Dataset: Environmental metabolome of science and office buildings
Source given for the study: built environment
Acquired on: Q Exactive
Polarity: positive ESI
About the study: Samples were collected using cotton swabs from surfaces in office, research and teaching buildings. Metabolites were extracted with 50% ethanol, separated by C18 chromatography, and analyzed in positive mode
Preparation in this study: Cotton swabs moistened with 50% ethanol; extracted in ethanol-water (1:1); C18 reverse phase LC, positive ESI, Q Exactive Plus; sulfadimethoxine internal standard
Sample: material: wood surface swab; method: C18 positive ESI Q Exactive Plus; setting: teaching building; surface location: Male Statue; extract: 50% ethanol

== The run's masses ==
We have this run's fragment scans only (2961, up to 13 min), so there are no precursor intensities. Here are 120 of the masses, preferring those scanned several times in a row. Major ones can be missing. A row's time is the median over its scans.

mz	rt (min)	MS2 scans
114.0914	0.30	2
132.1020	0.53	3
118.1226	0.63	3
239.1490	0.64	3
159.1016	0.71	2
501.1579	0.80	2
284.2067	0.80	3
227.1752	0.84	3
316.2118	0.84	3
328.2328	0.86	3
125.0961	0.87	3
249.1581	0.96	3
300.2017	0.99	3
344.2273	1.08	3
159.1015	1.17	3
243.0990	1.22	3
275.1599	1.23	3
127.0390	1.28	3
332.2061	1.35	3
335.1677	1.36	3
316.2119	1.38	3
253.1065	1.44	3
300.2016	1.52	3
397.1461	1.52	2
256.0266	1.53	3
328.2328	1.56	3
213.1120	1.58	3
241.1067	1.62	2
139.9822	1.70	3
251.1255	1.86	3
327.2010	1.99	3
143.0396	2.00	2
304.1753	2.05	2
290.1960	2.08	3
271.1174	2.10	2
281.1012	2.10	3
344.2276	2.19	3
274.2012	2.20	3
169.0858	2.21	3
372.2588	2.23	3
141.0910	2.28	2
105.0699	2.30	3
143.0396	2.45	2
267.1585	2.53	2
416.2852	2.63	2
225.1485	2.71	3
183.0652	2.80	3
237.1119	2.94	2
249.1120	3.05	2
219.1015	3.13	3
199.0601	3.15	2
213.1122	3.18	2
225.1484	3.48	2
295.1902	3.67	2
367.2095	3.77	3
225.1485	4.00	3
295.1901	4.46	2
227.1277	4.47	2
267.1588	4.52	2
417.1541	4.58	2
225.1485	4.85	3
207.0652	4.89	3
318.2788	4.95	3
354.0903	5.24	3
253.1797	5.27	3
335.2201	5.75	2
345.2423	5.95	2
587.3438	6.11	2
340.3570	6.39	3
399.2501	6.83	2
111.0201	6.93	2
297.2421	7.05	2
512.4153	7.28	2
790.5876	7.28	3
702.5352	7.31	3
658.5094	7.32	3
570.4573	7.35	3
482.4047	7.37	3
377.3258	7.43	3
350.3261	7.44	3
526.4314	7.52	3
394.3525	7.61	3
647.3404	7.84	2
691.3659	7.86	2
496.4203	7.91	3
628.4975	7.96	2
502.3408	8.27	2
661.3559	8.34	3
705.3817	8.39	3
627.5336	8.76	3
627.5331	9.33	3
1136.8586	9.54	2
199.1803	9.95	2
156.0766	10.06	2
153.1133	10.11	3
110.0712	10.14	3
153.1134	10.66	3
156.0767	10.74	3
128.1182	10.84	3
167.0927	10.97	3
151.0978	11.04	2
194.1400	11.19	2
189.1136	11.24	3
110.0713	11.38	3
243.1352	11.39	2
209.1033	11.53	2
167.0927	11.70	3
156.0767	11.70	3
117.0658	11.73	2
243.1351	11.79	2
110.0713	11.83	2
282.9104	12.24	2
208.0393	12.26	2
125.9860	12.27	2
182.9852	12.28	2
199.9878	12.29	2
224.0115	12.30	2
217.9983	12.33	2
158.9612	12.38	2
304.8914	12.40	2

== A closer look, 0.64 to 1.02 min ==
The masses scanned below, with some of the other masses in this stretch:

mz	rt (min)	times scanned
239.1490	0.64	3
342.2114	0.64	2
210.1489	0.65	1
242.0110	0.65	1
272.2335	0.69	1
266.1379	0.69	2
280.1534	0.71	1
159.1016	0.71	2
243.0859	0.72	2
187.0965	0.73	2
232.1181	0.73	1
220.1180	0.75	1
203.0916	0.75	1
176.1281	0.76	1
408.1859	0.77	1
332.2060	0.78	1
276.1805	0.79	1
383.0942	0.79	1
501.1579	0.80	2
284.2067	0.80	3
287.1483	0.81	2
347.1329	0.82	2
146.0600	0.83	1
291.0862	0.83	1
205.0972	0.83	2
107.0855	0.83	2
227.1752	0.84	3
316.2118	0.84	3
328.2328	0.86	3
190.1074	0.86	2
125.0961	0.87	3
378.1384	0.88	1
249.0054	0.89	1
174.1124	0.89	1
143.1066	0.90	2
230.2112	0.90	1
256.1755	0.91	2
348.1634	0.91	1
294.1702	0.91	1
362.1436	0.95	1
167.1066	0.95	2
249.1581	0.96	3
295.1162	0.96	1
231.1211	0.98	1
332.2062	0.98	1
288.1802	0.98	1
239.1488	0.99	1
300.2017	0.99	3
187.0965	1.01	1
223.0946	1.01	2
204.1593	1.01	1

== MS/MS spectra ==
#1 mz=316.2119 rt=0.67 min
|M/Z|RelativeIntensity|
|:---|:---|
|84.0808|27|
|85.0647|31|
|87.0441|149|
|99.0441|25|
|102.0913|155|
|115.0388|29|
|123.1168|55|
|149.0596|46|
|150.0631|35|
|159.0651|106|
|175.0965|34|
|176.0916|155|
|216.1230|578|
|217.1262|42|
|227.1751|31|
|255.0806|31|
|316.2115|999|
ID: Ion C16H30NO5+, likely [M+H]+ of C16H29NO5; structure open.
Candidates for C16H29NO5 [M+H]+, with the chance of each:
0.49 COC(=O)CCC(=O)OCCN1C(C)(C)CC(O)CC1(C)C
0.06 C=C(CC(=O)OC)OOCCN1C(C)(C)CC(O)CC1(C)C
0.03 COC(=O)CCC(=O)OCCN1C(C)(C)CCC(O)C1(C)C
0.42 something else
Peak assignments:
316.2115 = C16H30NO5+ (precursor)
216.1230 = C10H18NO4+
176.0916 = C7H14NO4+
175.0965 = C8H15O4+
159.0651 = C7H11O4+
149.0596 = C9H9O2+
123.1168 = C9H15+
115.0388 = C5H7O3+
102.0913 = C5H12NO+
99.0441 = C5H7O2+
87.0441 = C4H7O2+
85.0647 = C5H9O+
84.0808 = C5H10N+

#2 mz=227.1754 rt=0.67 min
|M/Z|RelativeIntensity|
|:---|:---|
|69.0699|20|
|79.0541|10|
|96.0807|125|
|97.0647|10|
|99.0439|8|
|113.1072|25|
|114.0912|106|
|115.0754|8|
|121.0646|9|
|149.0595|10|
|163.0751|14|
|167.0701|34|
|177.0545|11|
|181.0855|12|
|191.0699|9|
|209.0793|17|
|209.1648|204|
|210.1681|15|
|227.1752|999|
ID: Ion formula C12H23N2O2+; adduct and structure open.
Peak assignments:
227.1752 = C12H23N2O2+ (precursor)
209.1648 = C12H21N2O+ loss of H2O
121.0646 = C8H9O+
115.0754 = C6H11O2+
114.0912 = C6H12NO+
113.1072 = C6H13N2+
99.0439 = C5H7O2+
97.0647 = C6H9O+
96.0807 = C6H10N+
79.0541 = C6H7+
69.0699 = C5H9+

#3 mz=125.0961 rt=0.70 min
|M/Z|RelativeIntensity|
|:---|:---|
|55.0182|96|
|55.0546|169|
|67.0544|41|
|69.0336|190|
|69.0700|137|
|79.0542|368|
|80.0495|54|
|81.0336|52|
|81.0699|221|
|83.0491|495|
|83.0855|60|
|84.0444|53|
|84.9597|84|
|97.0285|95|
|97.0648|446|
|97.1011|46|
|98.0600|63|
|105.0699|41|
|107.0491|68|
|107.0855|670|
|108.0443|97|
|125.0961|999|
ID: Ion formula C8H13O+; adduct and structure open.
Peak assignments:
125.0961 = C8H13O+ (precursor)
107.0855 = C8H11+ loss of H2O
97.1011 = C7H13+ loss of CO
97.0648 = C6H9O+ loss of C2H4
83.0855 = C6H11+ loss of C2H2O
83.0491 = C5H7O+ loss of C3H6
81.0699 = C6H9+ loss of C2H4O
81.0336 = C5H5O+ loss of C3H8
79.0542 = C6H7+ loss of C2H6O
69.0700 = C5H9+ loss of C3H4O
69.0336 = C4H5O+ loss of C4H8
67.0544 = C5H7+ loss of C3H6O
55.0546 = C4H7+ loss of C4H6O
55.0182 = C3H3O+ loss of C5H10

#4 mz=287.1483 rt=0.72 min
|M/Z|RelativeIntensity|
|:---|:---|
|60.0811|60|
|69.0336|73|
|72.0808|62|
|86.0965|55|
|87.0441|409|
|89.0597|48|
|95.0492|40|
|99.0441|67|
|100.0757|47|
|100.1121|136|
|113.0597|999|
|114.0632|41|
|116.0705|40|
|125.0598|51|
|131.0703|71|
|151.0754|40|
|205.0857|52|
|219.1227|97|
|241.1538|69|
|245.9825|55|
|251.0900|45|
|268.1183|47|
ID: Ion C14H23O6+, likely [M+H]+ of C14H22O6; structure open. A better scan would help confirm this.
Candidates for C14H22O6 [M+H]+, with the chance of each:
0.33 C=C(C)C(=O)OCCOCCOCCOC(=O)C(=C)C
0.67 something else
Peak assignments:
219.1227 = C10H19O5+ loss of C4H4O
205.0857 = C12H13O3+
151.0754 = C9H11O2+
131.0703 = C6H11O3+
125.0598 = C7H9O2+
113.0597 = C6H9O2+
99.0441 = C5H7O2+
95.0492 = C6H7O+
89.0597 = C4H9O2+
87.0441 = C4H7O2+
69.0336 = C4H5O+

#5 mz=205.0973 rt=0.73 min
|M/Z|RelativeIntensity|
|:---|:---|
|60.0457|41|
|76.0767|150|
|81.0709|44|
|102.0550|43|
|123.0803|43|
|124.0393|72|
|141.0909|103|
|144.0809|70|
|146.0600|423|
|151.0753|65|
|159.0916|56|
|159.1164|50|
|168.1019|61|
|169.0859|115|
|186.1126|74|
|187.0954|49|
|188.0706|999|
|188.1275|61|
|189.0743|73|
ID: Ion C11H13N2O2+, likely [M+H]+ of C11H12N2O2; structure open.
Candidates for C11H12N2O2 [M+H]+, with the chance of each:
0.14 2-(1H-indol-3-ylmethylamino)acetic acid, O=C(O)CNCc1c[nH]c2ccccc12
0.08 Tryptophan, NC(Cc1c[nH]c2ccccc12)C(=O)O
0.78 something else
Peak assignments:
188.0706 = C11H10NO2+ loss of NH3
159.0916 = C10H11N2+ loss of CH2O2
151.0753 = C9H11O2+ loss of C2H2N2
146.0600 = C9H8NO+ loss of C2H5NO
144.0809 = C10H10N+ loss of CH3NO2
124.0393 = C6H6NO2+ loss of C5H7N
123.0803 = C8H11O+ loss of C3H2N2O
102.0550 = C4H8NO2+

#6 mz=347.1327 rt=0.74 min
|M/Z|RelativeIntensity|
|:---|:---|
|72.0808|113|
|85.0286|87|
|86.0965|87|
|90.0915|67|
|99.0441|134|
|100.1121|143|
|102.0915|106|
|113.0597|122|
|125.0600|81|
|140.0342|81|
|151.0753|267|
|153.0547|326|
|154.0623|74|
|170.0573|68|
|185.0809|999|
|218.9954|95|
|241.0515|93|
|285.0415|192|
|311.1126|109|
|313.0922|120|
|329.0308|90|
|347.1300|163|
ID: Tentative composition C15H23O9+. A better scan would help confirm this.
Peak assignments:
347.1300 = C15H23O9+ (precursor)
313.0922 = C14H17O8+
311.1126 = C15H19O7+ loss of 2 H2O
185.0809 = C9H13O4+
153.0547 = C8H9O3+
151.0753 = C9H11O2+
125.0600 = C7H9O2+
113.0597 = C6H9O2+
99.0441 = C5H7O2+
85.0286 = C4H5O2+

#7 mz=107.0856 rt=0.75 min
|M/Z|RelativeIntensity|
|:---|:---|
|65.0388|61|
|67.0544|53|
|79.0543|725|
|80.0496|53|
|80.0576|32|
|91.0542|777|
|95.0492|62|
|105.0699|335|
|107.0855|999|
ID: Ion formula C8H11+; adduct and structure open. Possibly formed in the source.
Peak assignments:
107.0855 = C8H11+ (precursor)
91.0542 = C7H7+ loss of CH4
79.0543 = C6H7+ loss of C2H4
67.0544 = C5H7+ loss of C3H4
65.0388 = C5H5+ loss of C3H6

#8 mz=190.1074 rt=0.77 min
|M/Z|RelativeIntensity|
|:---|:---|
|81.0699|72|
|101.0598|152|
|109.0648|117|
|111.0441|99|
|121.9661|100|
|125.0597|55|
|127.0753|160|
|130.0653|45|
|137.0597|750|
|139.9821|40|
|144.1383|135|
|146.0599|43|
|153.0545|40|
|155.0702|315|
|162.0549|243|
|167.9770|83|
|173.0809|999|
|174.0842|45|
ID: Ion formula C8H16NO4+; adduct and structure open.
Peak assignments:
173.0809 = C8H13O4+ loss of NH3
155.0702 = C8H11O3+ loss of H2O + NH3
137.0597 = C8H9O2+ loss of 2 H2O + NH3
127.0753 = C7H11O2+ loss of CH5NO2
125.0597 = C7H9O2+
111.0441 = C6H7O2+
109.0648 = C7H9O+
101.0598 = C5H9O2+ loss of C3H7NO2
81.0699 = C6H9+

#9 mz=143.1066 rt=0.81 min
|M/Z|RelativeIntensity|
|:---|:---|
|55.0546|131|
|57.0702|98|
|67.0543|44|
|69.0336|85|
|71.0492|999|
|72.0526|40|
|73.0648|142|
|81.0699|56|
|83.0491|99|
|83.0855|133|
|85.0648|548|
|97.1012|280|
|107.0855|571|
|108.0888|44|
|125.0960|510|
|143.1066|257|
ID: Ion C8H15O2+, likely [M+H]+ of C8H14O2; structure open.
Peak assignments:
143.1066 = C8H15O2+ (precursor)
125.0960 = C8H13O+ loss of H2O
107.0855 = C8H11+ loss of 2 H2O
97.1012 = C7H13+ loss of CH2O2
85.0648 = C5H9O+ loss of C3H6O
83.0855 = C6H11+ loss of C2H4O2
83.0491 = C5H7O+ loss of C3H8O
81.0699 = C6H9+ loss of C2H6O2
73.0648 = C4H9O+ loss of C4H6O
71.0492 = C4H7O+ loss of C4H8O
69.0336 = C4H5O+ loss of C4H10O
67.0543 = C5H7+ loss of C3H8O2
57.0702 = C4H9+ loss of C4H6O2
55.0546 = C4H7+ loss of C4H8O2

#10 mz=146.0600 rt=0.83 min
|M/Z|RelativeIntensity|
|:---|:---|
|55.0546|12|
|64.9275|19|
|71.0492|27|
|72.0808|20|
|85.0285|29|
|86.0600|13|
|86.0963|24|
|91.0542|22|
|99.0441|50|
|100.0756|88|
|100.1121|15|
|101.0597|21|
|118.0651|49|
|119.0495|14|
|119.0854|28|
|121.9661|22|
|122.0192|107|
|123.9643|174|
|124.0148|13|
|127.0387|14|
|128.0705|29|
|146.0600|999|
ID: Tentative composition C9H8NO+. A better scan would help confirm this.

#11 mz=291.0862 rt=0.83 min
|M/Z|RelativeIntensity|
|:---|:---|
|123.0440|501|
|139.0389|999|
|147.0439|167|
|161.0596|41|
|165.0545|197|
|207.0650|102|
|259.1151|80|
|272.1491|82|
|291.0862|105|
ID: C15H14O6, seen as [M+H]+. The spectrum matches epicatechin, Oc1cc(O)c2c(c1)OC(c1ccc(O)c(O)c1)C(O)C2 (MSI level 2). The isomer 3`,4,4`,5,7-Pentahydroxyflavan (Oc1cc(O)c2c(c1)OC(c1ccc(O)c(O)c1)CC2O) fits about as well. Compound class: Phenylpropanoids and polyketides / Flavonoids.
Peak assignments:
291.0862 = C15H15O6+ (precursor)
207.0650 = C11H11O4+ loss of C4H4O2
165.0545 = C9H9O3+
161.0596 = C10H9O2+
147.0439 = C9H7O2+
139.0389 = C7H7O3+
123.0440 = C7H7O2+

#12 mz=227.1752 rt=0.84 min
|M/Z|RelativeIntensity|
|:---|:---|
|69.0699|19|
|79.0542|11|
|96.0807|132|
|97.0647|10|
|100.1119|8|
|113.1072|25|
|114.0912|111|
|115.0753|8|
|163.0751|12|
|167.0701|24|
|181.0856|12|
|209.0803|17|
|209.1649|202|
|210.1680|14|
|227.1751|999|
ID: Ion formula C12H23N2O2+; adduct and structure open.
Peak assignments:
227.1751 = C12H23N2O2+ (precursor)
209.1649 = C12H21N2O+ loss of H2O
115.0753 = C6H11O2+
114.0912 = C6H12NO+
113.1072 = C6H13N2+
100.1119 = C6H14N+
97.0647 = C6H9O+
96.0807 = C6H10N+
79.0542 = C6H7+
69.0699 = C5H9+

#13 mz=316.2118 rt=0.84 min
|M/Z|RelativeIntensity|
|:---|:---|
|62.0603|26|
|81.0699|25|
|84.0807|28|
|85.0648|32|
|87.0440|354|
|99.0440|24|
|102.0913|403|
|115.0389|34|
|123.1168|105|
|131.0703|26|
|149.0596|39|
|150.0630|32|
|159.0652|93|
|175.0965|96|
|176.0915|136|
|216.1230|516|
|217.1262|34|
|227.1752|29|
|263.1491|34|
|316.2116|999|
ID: Ion C16H30NO5+, likely [M+H]+ of C16H29NO5; structure open.
Candidates for C16H29NO5 [M+H]+, with the chance of each:
0.49 COC(=O)CCC(=O)OCCN1C(C)(C)CC(O)CC1(C)C
0.06 C=C(CC(=O)OC)OOCCN1C(C)(C)CC(O)CC1(C)C
0.03 COC(=O)CCC(=O)OCCN1C(C)(C)CCC(O)C1(C)C
0.42 something else
Peak assignments:
316.2116 = C16H30NO5+ (precursor)
216.1230 = C10H18NO4+
176.0915 = C7H14NO4+
175.0965 = C8H15O4+
159.0652 = C7H11O4+
149.0596 = C9H9O2+
131.0703 = C6H11O3+
123.1168 = C9H15+
115.0389 = C5H7O3+
102.0913 = C5H12NO+
99.0440 = C5H7O2+
87.0440 = C4H7O2+
85.0648 = C5H9O+
84.0807 = C5H10N+
81.0699 = C6H9+
62.0603 = C2H8NO+

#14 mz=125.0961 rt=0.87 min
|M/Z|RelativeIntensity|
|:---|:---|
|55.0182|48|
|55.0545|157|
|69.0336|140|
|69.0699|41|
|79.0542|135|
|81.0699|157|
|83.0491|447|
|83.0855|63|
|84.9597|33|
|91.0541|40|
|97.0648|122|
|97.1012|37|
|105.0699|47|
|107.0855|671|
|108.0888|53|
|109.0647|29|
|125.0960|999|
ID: Ion formula C8H13O+; adduct and structure open. Class: Organooxygen compounds.
Peak assignments:
125.0960 = C8H13O+ (precursor)
109.0647 = C7H9O+ loss of CH4
107.0855 = C8H11+ loss of H2O
97.1012 = C7H13+ loss of CO
97.0648 = C6H9O+ loss of C2H4
91.0541 = C7H7+
83.0855 = C6H11+ loss of C2H2O
83.0491 = C5H7O+ loss of C3H6
81.0699 = C6H9+ loss of C2H4O
79.0542 = C6H7+ loss of C2H6O
69.0699 = C5H9+ loss of C3H4O
69.0336 = C4H5O+ loss of C4H8
55.0545 = C4H7+ loss of C4H6O
55.0182 = C3H3O+ loss of C5H10

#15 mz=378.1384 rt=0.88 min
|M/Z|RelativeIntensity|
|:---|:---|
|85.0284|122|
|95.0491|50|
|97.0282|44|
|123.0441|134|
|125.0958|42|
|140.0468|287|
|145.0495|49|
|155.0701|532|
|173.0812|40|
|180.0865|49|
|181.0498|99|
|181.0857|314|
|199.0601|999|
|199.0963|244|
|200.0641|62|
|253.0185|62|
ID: [M+NH4]+ of C15H20O10: Glucosyringic acid, COc1cc(C(=O)O)cc(OC)c1OC1OC(CO)C(O)C(O)C1O, or an isomer much like it. Class: Tannins.
Candidates for C15H20O10 [M+NH4]+, with the chance of each:
0.35 Glucosyringic acid, COc1cc(C(=O)O)cc(OC)c1OC1OC(CO)C(O)C(O)C1O
0.18 Benzoic acid + 1O, 2MeO, O-Hex, COc1cc(C(=O)OC2OC(CO)C(O)C(O)C2O)cc(OC)c1O
0.47 something else
Peak assignments:
253.0185 = C7H9O10+
199.0963 = C10H15O4+
199.0601 = C9H11O5+
181.0857 = C10H13O3+
181.0498 = C9H9O4+
180.0865 = C6H14NO5+
173.0812 = C8H13O4+
155.0701 = C8H11O3+
145.0495 = C6H9O4+
140.0468 = C7H8O3+•
125.0958 = C8H13O+
123.0441 = C7H7O2+
97.0282 = C5H5O2+
95.0491 = C6H7O+
85.0284 = C4H5O2+

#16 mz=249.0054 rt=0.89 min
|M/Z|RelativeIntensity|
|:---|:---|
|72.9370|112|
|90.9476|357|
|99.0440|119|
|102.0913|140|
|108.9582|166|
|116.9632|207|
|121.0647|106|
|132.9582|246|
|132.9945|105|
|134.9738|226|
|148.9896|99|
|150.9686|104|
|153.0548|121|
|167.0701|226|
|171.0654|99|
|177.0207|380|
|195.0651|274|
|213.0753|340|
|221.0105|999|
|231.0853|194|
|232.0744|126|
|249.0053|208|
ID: Likely iron adduct ion: FeC7H13O6+.

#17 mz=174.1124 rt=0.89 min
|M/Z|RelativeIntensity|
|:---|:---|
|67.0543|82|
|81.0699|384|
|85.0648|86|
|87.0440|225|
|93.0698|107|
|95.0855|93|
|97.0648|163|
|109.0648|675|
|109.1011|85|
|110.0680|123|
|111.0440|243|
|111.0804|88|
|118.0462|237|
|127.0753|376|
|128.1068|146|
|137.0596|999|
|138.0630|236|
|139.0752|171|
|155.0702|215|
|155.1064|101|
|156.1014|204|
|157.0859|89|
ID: Ion formula C8H16NO3+; adduct and structure open.
Peak assignments:
157.0859 = C8H13O3+ loss of NH3
156.1014 = C8H14NO2+ loss of H2O
139.0752 = C8H11O2+ loss of H2O + NH3
127.0753 = C7H11O2+ loss of CH5NO
111.0804 = C7H11O+ loss of CH5NO2
111.0440 = C6H7O2+
109.0648 = C7H9O+
97.0648 = C6H9O+ loss of C2H7NO2
95.0855 = C7H11+ loss of CH5NO3
93.0698 = C7H9+
87.0440 = C4H7O2+ loss of C4H9NO
85.0648 = C5H9O+ loss of C3H7NO2
81.0699 = C6H9+ loss of C2H7NO3
67.0543 = C5H7+

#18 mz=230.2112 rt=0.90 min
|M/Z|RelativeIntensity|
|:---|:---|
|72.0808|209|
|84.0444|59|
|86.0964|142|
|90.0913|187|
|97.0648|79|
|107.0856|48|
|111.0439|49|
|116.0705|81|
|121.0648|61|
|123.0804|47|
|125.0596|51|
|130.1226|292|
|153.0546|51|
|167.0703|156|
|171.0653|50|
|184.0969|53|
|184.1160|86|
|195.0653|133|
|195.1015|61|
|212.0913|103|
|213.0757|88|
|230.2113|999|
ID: Ion C13H28NO2+, likely [M+H]+ of C13H27NO2; structure open.
Peak assignments:
230.2113 = C13H28NO2+ (precursor)
130.1226 = C7H16NO+
123.0804 = C8H11O+
116.0705 = C5H10NO2+
107.0856 = C8H11+
97.0648 = C6H9O+
90.0913 = C4H12NO+
86.0964 = C5H12N+
84.0444 = C4H6NO+
72.0808 = C4H10N+

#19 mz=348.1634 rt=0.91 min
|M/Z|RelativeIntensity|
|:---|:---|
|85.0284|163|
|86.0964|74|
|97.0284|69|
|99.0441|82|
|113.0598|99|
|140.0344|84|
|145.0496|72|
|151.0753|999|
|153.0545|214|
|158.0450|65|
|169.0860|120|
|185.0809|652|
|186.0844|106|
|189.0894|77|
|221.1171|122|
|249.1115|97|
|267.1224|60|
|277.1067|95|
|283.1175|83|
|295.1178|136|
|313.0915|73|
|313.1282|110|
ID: [M+NH4]+ of C15H22O8; a weak lead is COc1cc(CCO)ccc1OC1OC(CO)C(O)C(O)C1O or something close to it.
Peak assignments:
313.1282 = C15H21O7+ loss of H2O + NH3
295.1178 = C15H19O6+ loss of 2 H2O + NH3
283.1175 = C14H19O6+
277.1067 = C15H17O5+
267.1224 = C14H19O5+
249.1115 = C14H17O4+
221.1171 = C13H17O3+
185.0809 = C9H13O4+
169.0860 = C9H13O3+
158.0450 = C6H8NO4+
153.0545 = C8H9O3+
151.0753 = C9H11O2+
145.0496 = C6H9O4+
113.0598 = C6H9O2+
99.0441 = C5H7O2+
97.0284 = C5H5O2+
85.0284 = C4H5O2+

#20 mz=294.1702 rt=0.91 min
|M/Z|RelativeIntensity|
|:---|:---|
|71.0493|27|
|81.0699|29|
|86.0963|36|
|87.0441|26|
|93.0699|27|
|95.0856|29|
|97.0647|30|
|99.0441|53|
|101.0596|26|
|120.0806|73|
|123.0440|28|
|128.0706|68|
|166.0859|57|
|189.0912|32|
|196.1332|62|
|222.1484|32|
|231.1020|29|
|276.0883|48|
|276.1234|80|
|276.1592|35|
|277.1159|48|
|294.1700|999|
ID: Tentative composition C16H24NO4+.
Peak assignments:
294.1700 = C16H24NO4+ (precursor)
276.1592 = C16H22NO3+ loss of H2O
231.1020 = C14H15O3+
222.1484 = C13H20NO2+ loss of C3H4O2
196.1332 = C11H18NO2+ loss of C5H6O2
189.0912 = C12H13O2+
166.0859 = C9H12NO2+
128.0706 = C6H10NO2+
123.0440 = C7H7O2+
120.0806 = C8H10N+
101.0596 = C5H9O2+
99.0441 = C5H7O2+
97.0647 = C6H9O+
95.0856 = C7H11+
93.0699 = C7H9+
87.0441 = C4H7O2+
86.0963 = C5H12N+
81.0699 = C6H9+
71.0493 = C4H7O+

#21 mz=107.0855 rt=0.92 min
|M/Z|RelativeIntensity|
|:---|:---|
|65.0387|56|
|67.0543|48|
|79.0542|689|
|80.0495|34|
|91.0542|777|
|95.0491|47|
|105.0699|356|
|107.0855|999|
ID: Ion formula C8H11+; adduct and structure open.
Peak assignments:
107.0855 = C8H11+ (precursor)
91.0542 = C7H7+ loss of CH4
79.0542 = C6H7+ loss of C2H4
67.0543 = C5H7+ loss of C3H4
65.0387 = C5H5+ loss of C3H6

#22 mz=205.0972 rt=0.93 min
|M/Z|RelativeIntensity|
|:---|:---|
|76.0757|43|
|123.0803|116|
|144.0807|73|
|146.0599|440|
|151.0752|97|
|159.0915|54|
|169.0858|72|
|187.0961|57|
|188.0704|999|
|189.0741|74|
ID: [M+H]+ of C11H12N2O2. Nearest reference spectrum Tryptophan, NC(Cc1c[nH]c2ccccc12)C(=O)O; the fit is partial, so an isomer is as likely. The isomer O=C(O)CNCc1c[nH]c2ccccc12 fits about as well. Compound class: Organoheterocyclic compounds > Indoles and derivatives.
Peak assignments:
188.0704 = C11H10NO2+ loss of NH3
159.0915 = C10H11N2+ loss of CH2O2
146.0599 = C9H8NO+ loss of C2H5NO
144.0807 = C10H10N+ loss of CH3NO2

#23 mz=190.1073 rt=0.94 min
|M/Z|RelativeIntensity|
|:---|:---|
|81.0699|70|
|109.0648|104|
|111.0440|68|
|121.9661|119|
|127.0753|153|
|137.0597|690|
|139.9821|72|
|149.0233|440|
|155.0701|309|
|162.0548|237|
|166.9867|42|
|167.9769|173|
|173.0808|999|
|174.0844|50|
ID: Ion C8H16NO4+, likely [M+NH4]+ of C8H12O4; structure open.
Peak assignments:
173.0808 = C8H13O4+ loss of NH3
155.0701 = C8H11O3+ loss of H2O + NH3
137.0597 = C8H9O2+ loss of 2 H2O + NH3
127.0753 = C7H11O2+ loss of CH5NO2
111.0440 = C6H7O2+
109.0648 = C7H9O+
81.0699 = C6H9+

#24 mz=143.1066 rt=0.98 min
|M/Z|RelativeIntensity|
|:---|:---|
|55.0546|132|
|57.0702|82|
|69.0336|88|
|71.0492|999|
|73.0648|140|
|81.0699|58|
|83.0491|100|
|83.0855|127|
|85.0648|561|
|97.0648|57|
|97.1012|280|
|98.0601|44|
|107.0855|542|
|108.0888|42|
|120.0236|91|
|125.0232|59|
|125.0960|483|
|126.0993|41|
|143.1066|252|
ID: Ion C8H15O2+, likely [M+H]+ of C8H14O2; structure open.
Peak assignments:
143.1066 = C8H15O2+ (precursor)
125.0960 = C8H13O+ loss of H2O
107.0855 = C8H11+ loss of 2 H2O
97.1012 = C7H13+ loss of CH2O2
97.0648 = C6H9O+ loss of C2H6O
85.0648 = C5H9O+ loss of C3H6O
83.0855 = C6H11+ loss of C2H4O2
83.0491 = C5H7O+ loss of C3H8O
81.0699 = C6H9+ loss of C2H6O2
73.0648 = C4H9O+ loss of C4H6O
71.0492 = C4H7O+ loss of C4H8O
69.0336 = C4H5O+ loss of C4H10O
57.0702 = C4H9+ loss of C4H6O2
55.0546 = C4H7+ loss of C4H8O2

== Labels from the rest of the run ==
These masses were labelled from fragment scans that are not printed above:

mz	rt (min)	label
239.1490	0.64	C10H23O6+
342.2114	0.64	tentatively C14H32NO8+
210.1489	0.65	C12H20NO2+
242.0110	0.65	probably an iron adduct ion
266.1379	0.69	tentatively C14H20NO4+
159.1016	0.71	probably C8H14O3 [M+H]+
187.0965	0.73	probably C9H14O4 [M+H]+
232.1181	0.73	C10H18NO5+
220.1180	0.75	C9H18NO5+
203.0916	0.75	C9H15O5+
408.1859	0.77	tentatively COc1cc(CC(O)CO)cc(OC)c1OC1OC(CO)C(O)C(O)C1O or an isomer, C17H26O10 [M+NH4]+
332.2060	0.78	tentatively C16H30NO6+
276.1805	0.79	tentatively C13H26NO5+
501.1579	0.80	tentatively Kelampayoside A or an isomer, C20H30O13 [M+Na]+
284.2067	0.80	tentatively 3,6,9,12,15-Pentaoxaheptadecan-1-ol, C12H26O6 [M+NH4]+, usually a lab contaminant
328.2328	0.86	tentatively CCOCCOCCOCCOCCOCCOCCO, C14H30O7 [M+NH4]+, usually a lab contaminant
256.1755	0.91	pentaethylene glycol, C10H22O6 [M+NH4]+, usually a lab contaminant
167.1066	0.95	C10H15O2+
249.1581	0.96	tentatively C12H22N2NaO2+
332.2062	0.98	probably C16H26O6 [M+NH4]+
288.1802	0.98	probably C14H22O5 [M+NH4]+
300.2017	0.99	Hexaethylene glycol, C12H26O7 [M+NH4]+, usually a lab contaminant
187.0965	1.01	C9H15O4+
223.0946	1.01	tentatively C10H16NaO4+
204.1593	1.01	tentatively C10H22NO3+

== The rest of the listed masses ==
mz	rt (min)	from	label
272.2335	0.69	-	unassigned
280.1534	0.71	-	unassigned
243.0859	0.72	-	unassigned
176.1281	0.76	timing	probably [M+NH4]+ of the molecule that gives 159.1016 (C8H14O3)
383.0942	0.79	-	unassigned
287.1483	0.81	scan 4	probably C14H22O6 [M+H]+
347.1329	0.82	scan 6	tentatively C15H23O9+
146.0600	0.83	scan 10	tentatively C9H8NO+
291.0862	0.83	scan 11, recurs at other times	putatively epicatechin or an isomer, C15H14O6 [M+H]+ (perhaps background, or a peak's tail)
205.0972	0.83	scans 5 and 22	tentatively Tryptophan or an isomer, C11H12N2O2 [M+H]+
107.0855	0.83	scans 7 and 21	C8H11+
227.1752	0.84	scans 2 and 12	C12H23N2O2+
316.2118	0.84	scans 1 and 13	probably C16H29NO5 [M+H]+
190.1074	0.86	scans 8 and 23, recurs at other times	probably C8H12O4 [M+NH4]+ (perhaps background, or a peak's tail)
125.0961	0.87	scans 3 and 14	C8H13O+
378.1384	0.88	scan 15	Glucosyringic acid or an isomer, C15H20O10 [M+NH4]+
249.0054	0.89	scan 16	probably an iron adduct ion
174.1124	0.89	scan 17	C8H16NO3+
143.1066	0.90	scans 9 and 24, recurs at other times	probably C8H14O2 [M+H]+ (perhaps background, or a peak's tail)
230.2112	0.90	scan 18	probably C13H27NO2 [M+H]+
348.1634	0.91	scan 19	tentatively COc1cc(CCO)ccc1OC1OC(CO)C(O)C(O)C1O or an isomer, C15H22O8 [M+NH4]+
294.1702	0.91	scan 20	tentatively C16H24NO4+
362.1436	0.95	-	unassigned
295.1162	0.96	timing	probably [M+H-2H2O]+ of the molecule that gives 348.1634 (tentatively COc1cc(CCO)ccc1OC1OC(CO)C(O)C(O)C1O or an isomer)
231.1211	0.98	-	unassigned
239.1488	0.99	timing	probably [M+H]+ of the molecule that gives 256.1755 (pentaethylene glycol), usually a lab contaminant

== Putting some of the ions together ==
- At 0.71 min, 2 masses probably come from one molecule, C8H14O3: 159.1016 [M+H]+ and 176.1281 [M+NH4]+.
- At 0.91 min, 2 masses probably come from one molecule, pentaethylene glycol (C10H22O6), usually a lab contaminant: 256.1755 [M+NH4]+ and 239.1488 [M+H]+.
- At 0.91 min, 2 masses probably come from one molecule, tentatively COc1cc(CCO)ccc1OC1OC(CO)C(O)C(O)C1O or an isomer (C15H22O8): 348.1634 [M+NH4]+ and 295.1162 [M+H-2H2O]+.